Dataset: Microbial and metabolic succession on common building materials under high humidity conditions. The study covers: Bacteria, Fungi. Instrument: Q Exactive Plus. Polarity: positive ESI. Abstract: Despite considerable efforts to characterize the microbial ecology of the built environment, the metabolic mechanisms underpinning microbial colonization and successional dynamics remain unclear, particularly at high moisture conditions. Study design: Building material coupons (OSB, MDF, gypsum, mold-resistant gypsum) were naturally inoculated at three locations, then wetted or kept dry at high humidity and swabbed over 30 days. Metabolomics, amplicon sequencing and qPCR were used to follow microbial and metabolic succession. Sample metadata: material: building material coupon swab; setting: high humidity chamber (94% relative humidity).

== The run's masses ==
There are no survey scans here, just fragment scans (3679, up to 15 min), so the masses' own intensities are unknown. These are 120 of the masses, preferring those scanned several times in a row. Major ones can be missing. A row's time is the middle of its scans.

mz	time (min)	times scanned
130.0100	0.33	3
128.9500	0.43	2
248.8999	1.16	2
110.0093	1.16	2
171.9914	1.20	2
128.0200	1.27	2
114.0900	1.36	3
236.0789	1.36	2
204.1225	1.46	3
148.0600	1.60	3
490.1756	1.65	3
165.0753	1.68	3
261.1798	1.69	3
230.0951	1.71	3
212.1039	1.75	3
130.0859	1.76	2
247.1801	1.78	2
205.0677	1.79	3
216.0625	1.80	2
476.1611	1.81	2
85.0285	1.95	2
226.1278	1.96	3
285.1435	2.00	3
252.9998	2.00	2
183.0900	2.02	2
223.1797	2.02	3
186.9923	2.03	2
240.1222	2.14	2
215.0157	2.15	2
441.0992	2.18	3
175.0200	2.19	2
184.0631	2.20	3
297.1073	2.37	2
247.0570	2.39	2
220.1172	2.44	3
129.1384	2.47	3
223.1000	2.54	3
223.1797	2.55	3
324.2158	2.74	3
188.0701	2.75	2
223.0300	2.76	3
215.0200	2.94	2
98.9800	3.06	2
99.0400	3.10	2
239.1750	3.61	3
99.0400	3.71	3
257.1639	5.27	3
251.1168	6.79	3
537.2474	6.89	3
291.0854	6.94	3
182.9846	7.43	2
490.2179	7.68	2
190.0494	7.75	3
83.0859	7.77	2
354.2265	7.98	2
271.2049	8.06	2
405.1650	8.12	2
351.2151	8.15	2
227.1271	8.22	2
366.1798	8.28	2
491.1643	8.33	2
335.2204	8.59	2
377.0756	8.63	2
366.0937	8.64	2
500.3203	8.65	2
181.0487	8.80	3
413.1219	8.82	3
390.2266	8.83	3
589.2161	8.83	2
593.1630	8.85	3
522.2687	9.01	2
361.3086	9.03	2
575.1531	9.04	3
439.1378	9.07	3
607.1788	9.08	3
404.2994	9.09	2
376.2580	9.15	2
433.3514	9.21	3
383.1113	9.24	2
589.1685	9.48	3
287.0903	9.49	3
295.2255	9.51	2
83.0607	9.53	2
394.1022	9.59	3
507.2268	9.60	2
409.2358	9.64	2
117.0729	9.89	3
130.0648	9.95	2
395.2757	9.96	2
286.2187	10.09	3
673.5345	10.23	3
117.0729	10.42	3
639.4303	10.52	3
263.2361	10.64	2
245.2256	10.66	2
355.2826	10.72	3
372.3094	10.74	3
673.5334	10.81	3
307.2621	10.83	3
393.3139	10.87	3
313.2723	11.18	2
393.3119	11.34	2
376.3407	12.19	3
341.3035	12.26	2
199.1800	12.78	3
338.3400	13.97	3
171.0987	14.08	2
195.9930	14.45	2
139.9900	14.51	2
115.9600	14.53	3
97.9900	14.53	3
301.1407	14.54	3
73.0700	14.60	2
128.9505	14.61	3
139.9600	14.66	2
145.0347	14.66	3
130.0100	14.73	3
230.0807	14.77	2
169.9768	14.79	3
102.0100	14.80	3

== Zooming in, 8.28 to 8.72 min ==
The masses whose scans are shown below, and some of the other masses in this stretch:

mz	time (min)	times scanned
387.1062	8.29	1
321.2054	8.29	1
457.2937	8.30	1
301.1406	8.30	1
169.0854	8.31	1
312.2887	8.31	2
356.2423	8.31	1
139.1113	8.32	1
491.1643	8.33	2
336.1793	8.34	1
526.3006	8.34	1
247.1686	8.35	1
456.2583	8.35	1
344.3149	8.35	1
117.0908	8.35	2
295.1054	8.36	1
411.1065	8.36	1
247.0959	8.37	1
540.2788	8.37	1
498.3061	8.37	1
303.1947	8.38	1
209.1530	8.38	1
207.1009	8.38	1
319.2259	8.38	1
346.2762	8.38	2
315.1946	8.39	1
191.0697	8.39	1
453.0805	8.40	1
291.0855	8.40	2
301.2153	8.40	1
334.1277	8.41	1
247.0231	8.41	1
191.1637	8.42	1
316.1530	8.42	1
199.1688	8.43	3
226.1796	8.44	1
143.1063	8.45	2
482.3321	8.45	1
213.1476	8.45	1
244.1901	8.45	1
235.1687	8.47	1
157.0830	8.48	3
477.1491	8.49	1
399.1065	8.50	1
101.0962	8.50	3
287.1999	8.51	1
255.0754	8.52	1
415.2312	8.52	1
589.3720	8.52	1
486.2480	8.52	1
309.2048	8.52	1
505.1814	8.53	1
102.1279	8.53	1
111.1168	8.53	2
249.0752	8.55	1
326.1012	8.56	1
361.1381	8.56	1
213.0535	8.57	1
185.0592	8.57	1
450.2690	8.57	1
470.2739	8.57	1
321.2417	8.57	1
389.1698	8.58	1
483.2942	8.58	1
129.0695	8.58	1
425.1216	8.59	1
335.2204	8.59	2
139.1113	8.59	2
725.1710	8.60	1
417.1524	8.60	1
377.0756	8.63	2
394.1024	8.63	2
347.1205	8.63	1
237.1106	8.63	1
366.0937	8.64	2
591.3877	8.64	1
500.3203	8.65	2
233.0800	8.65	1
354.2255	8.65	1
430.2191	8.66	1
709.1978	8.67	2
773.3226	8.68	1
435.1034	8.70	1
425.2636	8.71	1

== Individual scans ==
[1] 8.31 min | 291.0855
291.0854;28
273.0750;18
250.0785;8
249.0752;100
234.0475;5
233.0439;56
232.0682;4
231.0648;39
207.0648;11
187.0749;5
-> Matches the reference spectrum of Fonsecin. Formula C15H14O6, ion [M+H]+, structure Oc1c2c(cc3cc(O)cc(OC)c13)OC(C)(O)CC2=O.
Annotated peaks: 207.0648 C11H11O4+ loss of C4H4O2; 231.0648 C13H11O4+ loss of C2H4O2; 233.0439 C12H9O5+ loss of C3H6O; 249.0752 C13H13O5+ loss of C2H2O; 273.0750 C15H13O5+ loss of H2O; 291.0854 precursor

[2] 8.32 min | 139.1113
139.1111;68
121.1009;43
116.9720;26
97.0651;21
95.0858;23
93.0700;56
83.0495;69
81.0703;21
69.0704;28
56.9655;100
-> Ion formula C9H15O+; adduct and structure open. Estimated probability 1.00.
Annotated peaks: 69.0704 C5H9+ loss of C4H6O; 81.0703 C6H9+ loss of C3H6O; 83.0495 C5H7O+ loss of C4H8; 93.0700 C7H9+ loss of C2H6O; 95.0858 C7H11+ loss of C2H4O; 97.0651 C6H9O+ loss of C3H6; 121.1009 C9H13+ loss of H2O; 139.1111 precursor

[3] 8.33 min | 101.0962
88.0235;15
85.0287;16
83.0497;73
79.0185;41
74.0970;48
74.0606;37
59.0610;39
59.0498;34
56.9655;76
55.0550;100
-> Tentative composition C6H13O+. A better scan would help confirm this. Much of the strong signal is not assigned to this ion.

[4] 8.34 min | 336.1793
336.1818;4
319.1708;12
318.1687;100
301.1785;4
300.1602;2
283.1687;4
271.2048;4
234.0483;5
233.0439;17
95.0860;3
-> Likely formula C18H25NO5 ([M+H]+, ion C18H26NO5+). Estimated probability 0.70.
Annotated peaks: 318.1687 C18H24NO4+ loss of H2O; 336.1818 precursor

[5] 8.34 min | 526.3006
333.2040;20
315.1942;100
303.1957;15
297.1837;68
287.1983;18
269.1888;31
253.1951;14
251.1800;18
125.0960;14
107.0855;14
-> Likely formula C27H40O9 ([M+NH4]+, ion C27H44NO9+). Estimated probability 0.93.
Annotated peaks: 107.0855 C8H11+; 125.0960 C8H13O+; 251.1800 C19H23+; 253.1951 C19H25+; 269.1888 C19H25O+; 303.1957 C19H27O3+; 315.1942 C20H27O3+

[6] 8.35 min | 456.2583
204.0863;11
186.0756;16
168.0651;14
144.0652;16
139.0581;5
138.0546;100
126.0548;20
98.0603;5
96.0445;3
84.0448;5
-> Ion formula C23H38NO8+; adduct and structure open. Estimated probability 0.99.
Annotated peaks: 84.0448 C4H6NO+; 98.0603 C5H8NO+; 126.0548 C6H8NO2+; 138.0546 C7H8NO2+; 144.0652 C6H10NO3+; 168.0651 C8H10NO3+; 186.0756 C8H12NO4+; 204.0863 C8H14NO5+

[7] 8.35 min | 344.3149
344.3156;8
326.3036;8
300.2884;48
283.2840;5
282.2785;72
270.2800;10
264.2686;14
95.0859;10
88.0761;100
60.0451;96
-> Ion formula C20H42NO3+; adduct and structure open. Estimated probability 0.98.
Ranked candidates for C20H41NO3 [M+H]+: 0.39 4-(hydroxymethyl)-2-methyl-6-tetradecyl-1,3-oxazinan-5-ol, CCCCCCCCCCCCCCC1OC(C)NC(CO)C1O; 0.61 other
Annotated peaks: 60.0451 C2H6NO+; 88.0761 C4H10NO+; 95.0859 C7H11+; 264.2686 C18H34N+; 270.2800 C17H36NO+ loss of C3H6O2; 282.2785 C18H36NO+ loss of C2H6O2; 300.2884 C18H38NO2+ loss of C2H4O; 344.3156 precursor

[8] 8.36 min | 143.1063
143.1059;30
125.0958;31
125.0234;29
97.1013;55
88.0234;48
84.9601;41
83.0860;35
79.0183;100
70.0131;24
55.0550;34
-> Likely formula C8H14O2 ([M+H]+, ion C8H15O2+).

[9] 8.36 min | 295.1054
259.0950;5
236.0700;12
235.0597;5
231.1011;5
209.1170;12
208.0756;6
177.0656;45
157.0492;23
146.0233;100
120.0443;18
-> [M+H]+ of C17H14N2O3. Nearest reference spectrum cyclopenin, O1C(c2ccccc2)C12C(=O)Nc1ccccc1C(=O)N2C; the fit is partial, so an isomer is as likely.
Annotated peaks: 120.0443 C7H6NO+; 177.0656 C9H9N2O2+; 208.0756 C14H10NO+ loss of C3H5NO2; 236.0700 C15H10NO2+ loss of C2H5NO

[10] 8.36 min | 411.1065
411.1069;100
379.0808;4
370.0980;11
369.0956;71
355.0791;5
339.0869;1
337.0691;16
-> Likely formula C22H18O8 ([M+H]+, ion C22H19O8+). Estimated probability 0.97. Class: Coumarins and derivatives.
Ranked candidates for C22H18O8 [M+H]+: 0.17 Orlandin, COc1cc(=O)oc2c(-c3c(O)cc(C)c4c(OC)cc(=O)oc34)c(O)cc(C)c12; 0.09 COc1cc(C)c2c(O)cc(=O)oc2c1-c1c(OC)cc(C)c2c(O)cc(=O)oc12; 0.04 COc1cc(C)c2c(OC)cc(=O)oc2c1-c1c(O)cc(C)c2c(O)cc(=O)oc12 (in silico); 0.70 other
Annotated peaks: 337.0691 C19H13O6+ loss of C3H6O2; 369.0956 C20H17O7+ loss of C2H2O; 379.0808 C21H15O7+ loss of CH4O; 411.1069 precursor

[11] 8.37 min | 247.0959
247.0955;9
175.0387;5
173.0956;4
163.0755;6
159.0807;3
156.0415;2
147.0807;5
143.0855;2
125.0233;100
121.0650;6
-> Likely formula C14H14O4 ([M+H]+, ion C14H15O4+). Estimated probability 0.93. Class: Kavalactones.
Ranked candidates for C14H14O4 [M+H]+: 0.40 aspergillusol, COc1cc(C(O)Cc2ccccc2)oc(=O)c1; 0.60 other
Annotated peaks: 121.0650 C8H9O+; 125.0233 C6H5O3+; 147.0807 C10H11O+; 163.0755 C10H11O2+ loss of C4H4O2; 173.0956 C12H13O+ loss of C2H2O3; 175.0387 C10H7O3+ loss of C4H8O; 247.0955 precursor

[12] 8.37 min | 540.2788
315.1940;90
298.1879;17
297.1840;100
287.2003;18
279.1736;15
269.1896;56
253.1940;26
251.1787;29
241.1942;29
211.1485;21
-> Likely formula C27H38O10 ([M+NH4]+, ion C27H42NO10+). Estimated probability 0.95.
Annotated peaks: 211.1485 C16H19+; 241.1942 C18H25+; 251.1787 C19H23+; 253.1940 C19H25+; 269.1896 C19H25O+; 279.1736 C20H23O+; 287.2003 C19H27O2+; 297.1840 C20H25O2+; 315.1940 C20H27O3+

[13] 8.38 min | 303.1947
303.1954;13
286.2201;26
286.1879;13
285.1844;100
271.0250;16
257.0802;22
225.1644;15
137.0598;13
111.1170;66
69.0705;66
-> Ion formula C19H27O3+; adduct and structure open. Estimated probability 1.00.
Annotated peaks: 69.0705 C5H9+; 111.1170 C8H15+; 137.0598 C8H9O2+; 225.1644 C17H21+ loss of C2H6O3; 285.1844 C19H25O2+ loss of H2O; 303.1954 precursor

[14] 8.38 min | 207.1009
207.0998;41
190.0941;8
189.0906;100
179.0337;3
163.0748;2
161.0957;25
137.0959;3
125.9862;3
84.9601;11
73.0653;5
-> Likely formula C12H14O3 ([M+H]+, ion C12H15O3+). Estimated probability 0.94.
Ranked candidates for C12H14O3 [M+H]+: 0.15 Cc1cc(C)c2c(c1O)C(=O)OC(C)C2; 0.04 8-methoxy-3,5-dimethyl-3,4-dihydroisochromen-1-one, COc1ccc(C)c2c1C(=O)OC(C)C2; 0.81 other
Annotated peaks: 73.0653 C4H9O+; 161.0957 C11H13O+ loss of CH2O2; 189.0906 C12H13O2+ loss of H2O; 207.0998 precursor

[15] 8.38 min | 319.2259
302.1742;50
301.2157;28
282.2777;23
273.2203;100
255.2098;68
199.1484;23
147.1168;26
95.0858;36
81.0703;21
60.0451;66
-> Ion formula C20H31O3+; adduct and structure open. Estimated probability 1.00. Class: Prenol lipids.
Ranked candidates: 0.25 Isosteviol, CC12CCC3C(CCC4C(C)(C(=O)O)CCCC34C)(CC1=O)C2 as [M+H]+; 0.05 C=C1CCC2C(C)(C(=O)O)CCCC2(C)C1CCC(=CCO)CO as [M+H-H2O]+; 0.04 Steviol, C=C1CC23CCC4C(C)(C(=O)O)CCCC4(C)C2CCC1(O)C3 as [M+H]+; 0.66 other
Annotated peaks: 81.0703 C6H9+; 95.0858 C7H11+; 147.1168 C11H15+; 199.1484 C15H19+; 255.2098 C19H27+ loss of CH2O2 + H2O; 273.2203 C19H29O+ loss of CH2O2; 301.2157 C20H29O2+ loss of H2O

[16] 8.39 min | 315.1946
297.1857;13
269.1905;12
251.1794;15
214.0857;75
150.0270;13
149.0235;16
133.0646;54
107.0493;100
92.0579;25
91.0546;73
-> Ion formula C20H27O3+; adduct and structure open. Estimated probability 1.00.
Annotated peaks: 91.0546 C7H7+; 107.0493 C7H7O+; 133.0646 C9H9O+; 149.0235 C8H5O3+; 251.1794 C19H23+ loss of CH2O2 + H2O; 269.1905 C19H25O+ loss of CH2O2; 297.1857 C20H25O2+ loss of H2O

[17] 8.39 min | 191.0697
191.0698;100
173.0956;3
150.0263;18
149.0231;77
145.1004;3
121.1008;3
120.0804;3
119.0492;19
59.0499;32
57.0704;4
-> Tentative composition C11H11O3+. Estimated probability 0.64.
Annotated peaks: 59.0499 C3H7O+; 119.0492 C8H7O+ loss of C3H4O2; 149.0231 C8H5O3+ loss of C3H6; 191.0698 precursor

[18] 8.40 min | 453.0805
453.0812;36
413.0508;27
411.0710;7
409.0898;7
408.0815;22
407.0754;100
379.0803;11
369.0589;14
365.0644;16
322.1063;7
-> Likely formula C23H16O10 ([M+H]+, ion C23H17O10+). Estimated probability 0.92.
Annotated peaks: 365.0644 C20H13O7+ loss of C3H4O3; 369.0589 C19H13O8+ loss of C4H4O2; 379.0803 C21H15O7+ loss of C2H2O3; 407.0754 C22H15O8+ loss of CH2O2; 409.0898 C22H17O8+ loss of CO2; 411.0710 C21H15O9+ loss of C2H2O; 413.0508 C20H13O10+ loss of C3H4; 453.0812 precursor

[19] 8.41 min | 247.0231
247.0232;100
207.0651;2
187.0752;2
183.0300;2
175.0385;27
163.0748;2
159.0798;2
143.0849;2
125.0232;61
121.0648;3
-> Small ions: 125.0232 C6H5O3+. Tentative formulas, best first: C12H7O6+ 0.56. If right, neutral C12H6O6, [M+H]+. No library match.

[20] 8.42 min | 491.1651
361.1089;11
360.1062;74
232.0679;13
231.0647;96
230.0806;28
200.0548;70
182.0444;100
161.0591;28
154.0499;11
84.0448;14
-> Small ions: 154.0499 C7H8NO3+, 84.0448 C4H6NO+. Tentative formulas, best first: C23H27N2O10+ 0.40. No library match.

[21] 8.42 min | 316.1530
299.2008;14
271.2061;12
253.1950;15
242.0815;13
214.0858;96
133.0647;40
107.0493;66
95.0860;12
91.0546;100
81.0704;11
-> Ion formula C18H22NO4+; adduct and structure open. Estimated probability 1.00.
Annotated peaks: 81.0704 C6H9+; 91.0546 C7H7+; 95.0860 C7H11+; 107.0493 C7H7O+; 133.0647 C9H9O+; 214.0858 C13H12NO2+; 242.0815 C14H12NO3+ loss of C4H10O

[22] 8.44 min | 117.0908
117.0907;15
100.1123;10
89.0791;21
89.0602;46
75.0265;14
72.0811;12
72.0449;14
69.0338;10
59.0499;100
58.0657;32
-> Tentative composition C6H13O2+. Estimated probability 0.76.
Annotated peaks: 59.0499 C3H7O+ loss of C3H6O; 69.0338 C4H5O+; 89.0602 C4H9O2+ loss of C2H4; 117.0907 precursor

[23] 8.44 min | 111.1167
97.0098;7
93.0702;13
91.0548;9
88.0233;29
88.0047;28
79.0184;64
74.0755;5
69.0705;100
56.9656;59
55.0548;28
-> Ion formula C8H15+; adduct and structure open. A better scan would help confirm this.

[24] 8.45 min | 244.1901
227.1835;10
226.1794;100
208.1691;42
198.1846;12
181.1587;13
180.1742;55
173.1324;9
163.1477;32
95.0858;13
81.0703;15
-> Likely formula C13H25NO3 ([M+H]+, ion C13H26NO3+). Estimated probability 0.98.
Ranked candidates for C13H25NO3 [M+H]+: 0.21 13-amino-13-oxotridecanoic acid, NC(=O)CCCCCCCCCCCC(=O)O (in silico); 0.79 other
Annotated peaks: 81.0703 C6H9+; 95.0858 C7H11+; 163.1477 C12H19+; 173.1324 C13H17+; 180.1742 C12H22N+ loss of CH2O2 + H2O; 181.1587 C12H21O+ loss of CH5NO2; 198.1846 C12H24NO+ loss of CH2O2; 208.1691 C13H22NO+ loss of 2 H2O; 226.1794 C13H24NO2+ loss of H2O

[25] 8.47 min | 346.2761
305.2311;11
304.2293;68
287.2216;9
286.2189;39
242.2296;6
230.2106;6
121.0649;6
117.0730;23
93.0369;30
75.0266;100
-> Precursor loses C3H6 to 304.2293. Small ions: 121.0649 C8H9O+. Tentative formulas, best first: C19H40NO2S+ 0.23. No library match.

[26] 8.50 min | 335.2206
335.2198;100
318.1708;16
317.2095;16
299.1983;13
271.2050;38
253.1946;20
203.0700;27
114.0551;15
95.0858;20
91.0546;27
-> Likely formula C20H30O4 ([M+H]+, ion C20H31O4+). Estimated probability 0.80.
Annotated peaks: 91.0546 C7H7+; 95.0858 C7H11+; 253.1946 C19H25+; 271.2050 C19H27O+ loss of CH2O2 + H2O; 317.2095 C20H29O3+ loss of H2O; 335.2198 precursor

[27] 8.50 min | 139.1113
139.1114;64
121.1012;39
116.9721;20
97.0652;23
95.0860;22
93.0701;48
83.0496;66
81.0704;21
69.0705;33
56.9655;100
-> Ion formula C9H15O+; adduct and structure open. Estimated probability 1.00.
Annotated peaks: 69.0705 C5H9+ loss of C4H6O; 81.0704 C6H9+ loss of C3H6O; 83.0496 C5H7O+ loss of C4H8; 93.0701 C7H9+ loss of C2H6O; 95.0860 C7H11+ loss of C2H4O; 97.0652 C6H9O+ loss of C3H6; 121.1012 C9H13+ loss of H2O; 139.1114 precursor

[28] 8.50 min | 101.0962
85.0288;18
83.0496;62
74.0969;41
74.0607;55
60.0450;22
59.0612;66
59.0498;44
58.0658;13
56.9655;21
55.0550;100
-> Likely formula C6H12O ([M+H]+, ion C6H13O+). Much of the strong signal is not assigned to this ion.

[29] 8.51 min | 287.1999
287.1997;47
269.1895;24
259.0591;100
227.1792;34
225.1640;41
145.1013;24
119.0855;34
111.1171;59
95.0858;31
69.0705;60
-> Ion formula C19H27O2+; adduct and structure open. Estimated probability 1.00.
Annotated peaks: 69.0705 C5H9+; 95.0858 C7H11+; 111.1171 C8H15+; 119.0855 C9H11+; 145.1013 C11H13+; 225.1640 C17H21+ loss of C2H6O2; 227.1792 C17H23+ loss of C2H4O2; 269.1895 C19H25O+ loss of H2O; 287.1997 precursor

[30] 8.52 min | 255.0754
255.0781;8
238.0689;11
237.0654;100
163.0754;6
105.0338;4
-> Tentative composition C14H11N2O3+. Estimated probability 0.80.
Annotated peaks: 105.0338 C7H5O+; 237.0654 C14H9N2O2+ loss of H2O; 255.0781 precursor

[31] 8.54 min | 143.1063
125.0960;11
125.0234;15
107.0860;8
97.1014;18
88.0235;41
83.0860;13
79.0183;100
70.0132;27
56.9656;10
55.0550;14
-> Likely formula C8H14O2 ([M+H]+, ion C8H15O2+). Much of the strong signal is not assigned to this ion.

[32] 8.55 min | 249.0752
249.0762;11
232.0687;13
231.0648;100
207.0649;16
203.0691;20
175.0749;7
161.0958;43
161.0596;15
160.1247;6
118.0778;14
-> Ion formula C13H13O5+; adduct and structure open. Estimated probability 1.00.
Annotated peaks: 118.0778 C9H10+•; 161.0596 C10H9O2+ loss of C3H4O3; 161.0958 C11H13O+ loss of C2O4; 175.0749 C11H11O2+ loss of C2H2O3; 207.0649 C11H11O4+ loss of C2H2O; 231.0648 C13H11O4+ loss of H2O; 249.0762 precursor

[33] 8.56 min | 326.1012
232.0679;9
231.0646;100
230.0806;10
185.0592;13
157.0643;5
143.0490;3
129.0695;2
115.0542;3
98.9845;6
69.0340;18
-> Tentative composition C18H16NO5+. Estimated probability 0.66.
Ranked candidates: 0.12 Pestalamide A, CC(CC(=O)NC(=O)c1coc(Cc2ccccc2)cc1=O)C(=O)O as [M+H-H2O]+; 0.07 O=C1CCC(O)=C1NC(=O)c1coc(Cc2ccccc2)cc1=O as [M+H]+ (in silico); 0.81 other
Annotated peaks: 69.0340 C4H5O+; 157.0643 C11H9O+; 185.0592 C12H9O2+; 230.0806 C13H12NO3+ loss of C5H4O2; 231.0646 C13H11O4+ loss of C5H5NO

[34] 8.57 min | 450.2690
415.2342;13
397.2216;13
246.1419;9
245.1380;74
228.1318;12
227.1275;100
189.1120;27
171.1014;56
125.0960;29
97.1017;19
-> Tentative composition C21H40NO9+.
Annotated peaks: 97.1017 C7H13+; 125.0960 C8H13O+; 171.1014 C9H15O3+; 189.1120 C9H17O4+; 227.1275 C12H19O4+; 245.1380 C12H21O5+; 397.2216 C21H33O7+ loss of 2 H2O + NH3; 415.2342 C21H35O8+ loss of H2O + NH3

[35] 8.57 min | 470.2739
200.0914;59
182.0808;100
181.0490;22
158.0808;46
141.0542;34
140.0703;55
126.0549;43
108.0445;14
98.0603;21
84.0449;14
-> Tentative formulas, best first: C24H40NO8+ 0.79. If C24H40NO8+: assigned product ions: 200.0914 C9H14NO4+, 182.0808 C9H12NO3+, 181.0490 C9H9O4+, 158.0808 C7H12NO3+, 141.0542 C7H9O3+. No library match.

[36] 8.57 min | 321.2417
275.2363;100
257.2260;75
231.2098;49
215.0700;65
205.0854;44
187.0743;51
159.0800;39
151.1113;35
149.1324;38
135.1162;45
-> Likely formula C20H32O3 ([M+H]+, ion C20H33O3+). Estimated probability 0.86.
Annotated peaks: 135.1162 C10H15+; 149.1324 C11H17+; 151.1113 C10H15O+; 159.0800 C11H11O+; 231.2098 C17H27+ loss of C3H6O3; 257.2260 C19H29+ loss of CH2O2 + H2O; 275.2363 C19H31O+ loss of CH2O2

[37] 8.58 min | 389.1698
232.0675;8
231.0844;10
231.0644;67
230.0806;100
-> Likely formula C20H24N2O6 ([M+H]+, ion C20H25N2O6+). Estimated probability 0.90.
Annotated peaks: 230.0806 C13H12NO3+; 231.0644 C13H11O4+

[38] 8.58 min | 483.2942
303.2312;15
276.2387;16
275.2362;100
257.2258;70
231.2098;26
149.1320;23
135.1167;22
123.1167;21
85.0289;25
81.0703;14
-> Ion formula C26H43O8+; adduct and structure open. Another ion of the same compound would help confirm this. Estimated probability 0.95.
Annotated peaks: 81.0703 C6H9+; 85.0289 C4H5O2+; 123.1167 C9H15+; 135.1167 C10H15+; 149.1320 C11H17+; 231.2098 C17H27+; 257.2258 C19H29+; 275.2362 C19H31O+; 303.2312 C20H31O2+

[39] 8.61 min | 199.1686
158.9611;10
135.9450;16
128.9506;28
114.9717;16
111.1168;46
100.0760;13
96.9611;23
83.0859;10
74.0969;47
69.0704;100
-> Likely formula C12H22O2 ([M+H]+, ion C12H23O2+). A better scan would help confirm this. Estimated probability 0.89.
Annotated peaks: 69.0704 C5H9+; 83.0859 C6H11+; 111.1168 C8H15+ loss of C4H8O2

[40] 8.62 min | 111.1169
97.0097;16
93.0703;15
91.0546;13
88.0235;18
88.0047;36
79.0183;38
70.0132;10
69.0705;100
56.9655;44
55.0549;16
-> Ion formula C8H15+; adduct and structure open. A better scan would help confirm this.

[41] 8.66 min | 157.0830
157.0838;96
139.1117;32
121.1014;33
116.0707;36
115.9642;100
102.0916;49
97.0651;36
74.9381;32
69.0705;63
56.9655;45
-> Ion formula C6H14NaO3+; adduct and structure open. Another ion of the same compound would help confirm this. Much of the strong signal is not assigned to this ion.

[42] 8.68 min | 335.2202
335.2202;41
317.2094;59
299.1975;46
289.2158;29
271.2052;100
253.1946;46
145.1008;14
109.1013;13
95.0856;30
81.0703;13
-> Likely formula C20H30O4 ([M+H]+, ion C20H31O4+). Estimated probability 0.84.
Ranked candidates for C20H30O4 [M+H]+: 0.08 C=CC1(C)CC(O)C2(CCC3C(C)(C(=O)O)CCCC3(C)C2=O)C1; 0.04 CC12CC34CC1CC(O2)C3C1(C)CCCC(C)(C(=O)O)C1CC4O; 0.04 CC1(C(=O)O)CCCC2(C)C1CCC13CC4CC(OC4(C)C1O)C23; 0.04 C=C1CC23CC1(O)CCC2C1(C)CCCC(C)(C(=O)O)C1CC3O; 0.03 C=C1CC23CCC4C(C)(C(=O)O)CCCC4(C)C2(O)CCC1(O)C3; 0.77 other
Annotated peaks: 81.0703 C6H9+; 95.0856 C7H11+; 109.1013 C8H13+; 145.1008 C11H13+; 253.1946 C19H25+; 271.2052 C19H27O+ loss of CH2O2 + H2O; 289.2158 C19H29O2+ loss of CH2O2; 335.2202 precursor

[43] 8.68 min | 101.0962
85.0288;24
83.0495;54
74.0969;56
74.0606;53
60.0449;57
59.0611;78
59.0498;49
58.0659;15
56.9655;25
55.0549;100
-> Likely formula C6H12O ([M+H]+, ion C6H13O+). Much of the strong signal is not assigned to this ion.

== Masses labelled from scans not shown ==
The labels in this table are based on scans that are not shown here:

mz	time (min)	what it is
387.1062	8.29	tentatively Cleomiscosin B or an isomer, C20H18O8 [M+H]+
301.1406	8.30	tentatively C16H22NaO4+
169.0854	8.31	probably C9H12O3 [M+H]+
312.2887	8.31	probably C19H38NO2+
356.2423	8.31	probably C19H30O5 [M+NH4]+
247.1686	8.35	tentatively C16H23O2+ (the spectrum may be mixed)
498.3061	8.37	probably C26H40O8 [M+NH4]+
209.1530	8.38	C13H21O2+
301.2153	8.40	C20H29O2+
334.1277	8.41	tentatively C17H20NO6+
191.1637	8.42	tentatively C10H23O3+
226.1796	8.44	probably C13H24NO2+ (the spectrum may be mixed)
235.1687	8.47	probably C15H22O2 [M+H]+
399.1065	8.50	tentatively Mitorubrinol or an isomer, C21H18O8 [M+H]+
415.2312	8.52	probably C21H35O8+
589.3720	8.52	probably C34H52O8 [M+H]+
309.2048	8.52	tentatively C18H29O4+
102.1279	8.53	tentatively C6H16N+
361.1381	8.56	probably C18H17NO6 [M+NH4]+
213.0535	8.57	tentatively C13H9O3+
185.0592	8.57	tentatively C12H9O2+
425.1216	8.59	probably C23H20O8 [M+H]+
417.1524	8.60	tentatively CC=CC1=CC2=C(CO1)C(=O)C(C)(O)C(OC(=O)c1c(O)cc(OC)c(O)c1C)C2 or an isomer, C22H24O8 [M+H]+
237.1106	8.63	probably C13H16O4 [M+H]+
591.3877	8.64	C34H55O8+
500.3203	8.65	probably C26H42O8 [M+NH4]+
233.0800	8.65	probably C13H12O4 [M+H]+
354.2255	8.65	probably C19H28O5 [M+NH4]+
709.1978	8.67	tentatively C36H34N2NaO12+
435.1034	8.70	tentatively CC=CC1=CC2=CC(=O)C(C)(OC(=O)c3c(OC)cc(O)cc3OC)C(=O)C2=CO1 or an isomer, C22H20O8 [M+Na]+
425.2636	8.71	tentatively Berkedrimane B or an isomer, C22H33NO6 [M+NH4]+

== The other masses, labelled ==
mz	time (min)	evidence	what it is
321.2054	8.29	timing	probably [M+H-H2O]+ of the molecule that gives 356.2423 (C19H30O5)
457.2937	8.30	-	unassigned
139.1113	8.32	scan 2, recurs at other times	C9H15O+ (perhaps background, or a peak's tail)
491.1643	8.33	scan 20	unassigned
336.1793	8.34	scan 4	probably C18H25NO5 [M+H]+
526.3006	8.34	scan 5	probably C27H40O9 [M+NH4]+
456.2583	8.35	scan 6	C23H38NO8+
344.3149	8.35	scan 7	C20H42NO3+
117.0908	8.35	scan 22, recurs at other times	tentatively C6H13O2+ (perhaps background, or a peak's tail)
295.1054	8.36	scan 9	tentatively cyclopenin or an isomer, C17H14N2O3 [M+H]+
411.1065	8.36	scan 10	probably C22H18O8 [M+H]+
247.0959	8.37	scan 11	probably C14H14O4 [M+H]+
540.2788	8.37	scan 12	probably C27H38O10 [M+NH4]+
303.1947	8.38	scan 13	C19H27O3+
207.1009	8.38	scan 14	probably C12H14O3 [M+H]+
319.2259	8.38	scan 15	C20H31O3+
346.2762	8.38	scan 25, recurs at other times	unassigned (perhaps background, or a peak's tail)
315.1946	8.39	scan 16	C20H27O3+
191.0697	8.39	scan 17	tentatively C11H11O3+
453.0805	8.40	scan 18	probably C23H16O10 [M+H]+
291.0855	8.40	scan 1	putatively Fonsecin, C15H14O6 [M+H]+
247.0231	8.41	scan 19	unassigned
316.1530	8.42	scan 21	C18H22NO4+
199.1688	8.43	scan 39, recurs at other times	probably C12H22O2 [M+H]+ (perhaps background, or a peak's tail)
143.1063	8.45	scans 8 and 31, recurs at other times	probably C8H14O2 [M+H]+ (perhaps background, or a peak's tail)
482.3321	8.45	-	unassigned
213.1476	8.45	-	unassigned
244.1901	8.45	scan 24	probably C13H25NO3 [M+H]+
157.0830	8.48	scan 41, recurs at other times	probably C6H14NaO3+ (the spectrum may be mixed) (perhaps background, or a peak's tail)
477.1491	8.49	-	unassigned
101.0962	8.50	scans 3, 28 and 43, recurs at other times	probably C6H12O [M+H]+ (the spectrum may be mixed) (perhaps background, or a peak's tail)
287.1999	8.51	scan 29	C19H27O2+
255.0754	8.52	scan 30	tentatively C14H11N2O3+
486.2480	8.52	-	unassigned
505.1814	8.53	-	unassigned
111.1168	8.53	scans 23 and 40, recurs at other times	probably C8H15+ (perhaps background, or a peak's tail)
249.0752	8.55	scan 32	C13H13O5+
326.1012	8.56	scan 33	tentatively C18H16NO5+
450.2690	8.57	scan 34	tentatively C21H40NO9+
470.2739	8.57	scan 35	unassigned
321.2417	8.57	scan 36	probably C20H32O3 [M+H]+
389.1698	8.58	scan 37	probably C20H24N2O6 [M+H]+
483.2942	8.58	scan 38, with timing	probably [M+H]+ of the molecule that gives 500.3203 (C26H42O8)
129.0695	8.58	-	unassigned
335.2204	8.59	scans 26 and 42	probably C20H30O4 [M+H]+
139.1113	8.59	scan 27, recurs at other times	C9H15O+ (perhaps background, or a peak's tail)
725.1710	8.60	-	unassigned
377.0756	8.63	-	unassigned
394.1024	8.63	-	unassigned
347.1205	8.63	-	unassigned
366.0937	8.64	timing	probably [M+Na]+ of the molecule that gives 361.1381 (C18H17NO6)
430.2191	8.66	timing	probably [M+Na]+ of the molecule that gives 425.2636 (tentatively Berkedrimane B or an isomer)
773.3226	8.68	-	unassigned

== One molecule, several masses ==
- At 8.31 min, 2 masses probably come from one molecule, C19H30O5: 356.2423 [M+NH4]+ and 321.2054 [M+H-H2O]+.
- At 8.56 min, 2 masses probably come from one molecule, C18H17NO6: 361.1381 [M+NH4]+ and 366.0937 [M+Na]+.
- At 8.65 min, 2 masses probably come from one molecule, C26H42O8: 500.3203 [M+NH4]+ and 483.2942 [M+H]+.
- At 8.71 min, 2 masses probably come from one molecule, tentatively Berkedrimane B or an isomer (C22H33NO6): 425.2636 [M+NH4]+ and 430.2191 [M+Na]+.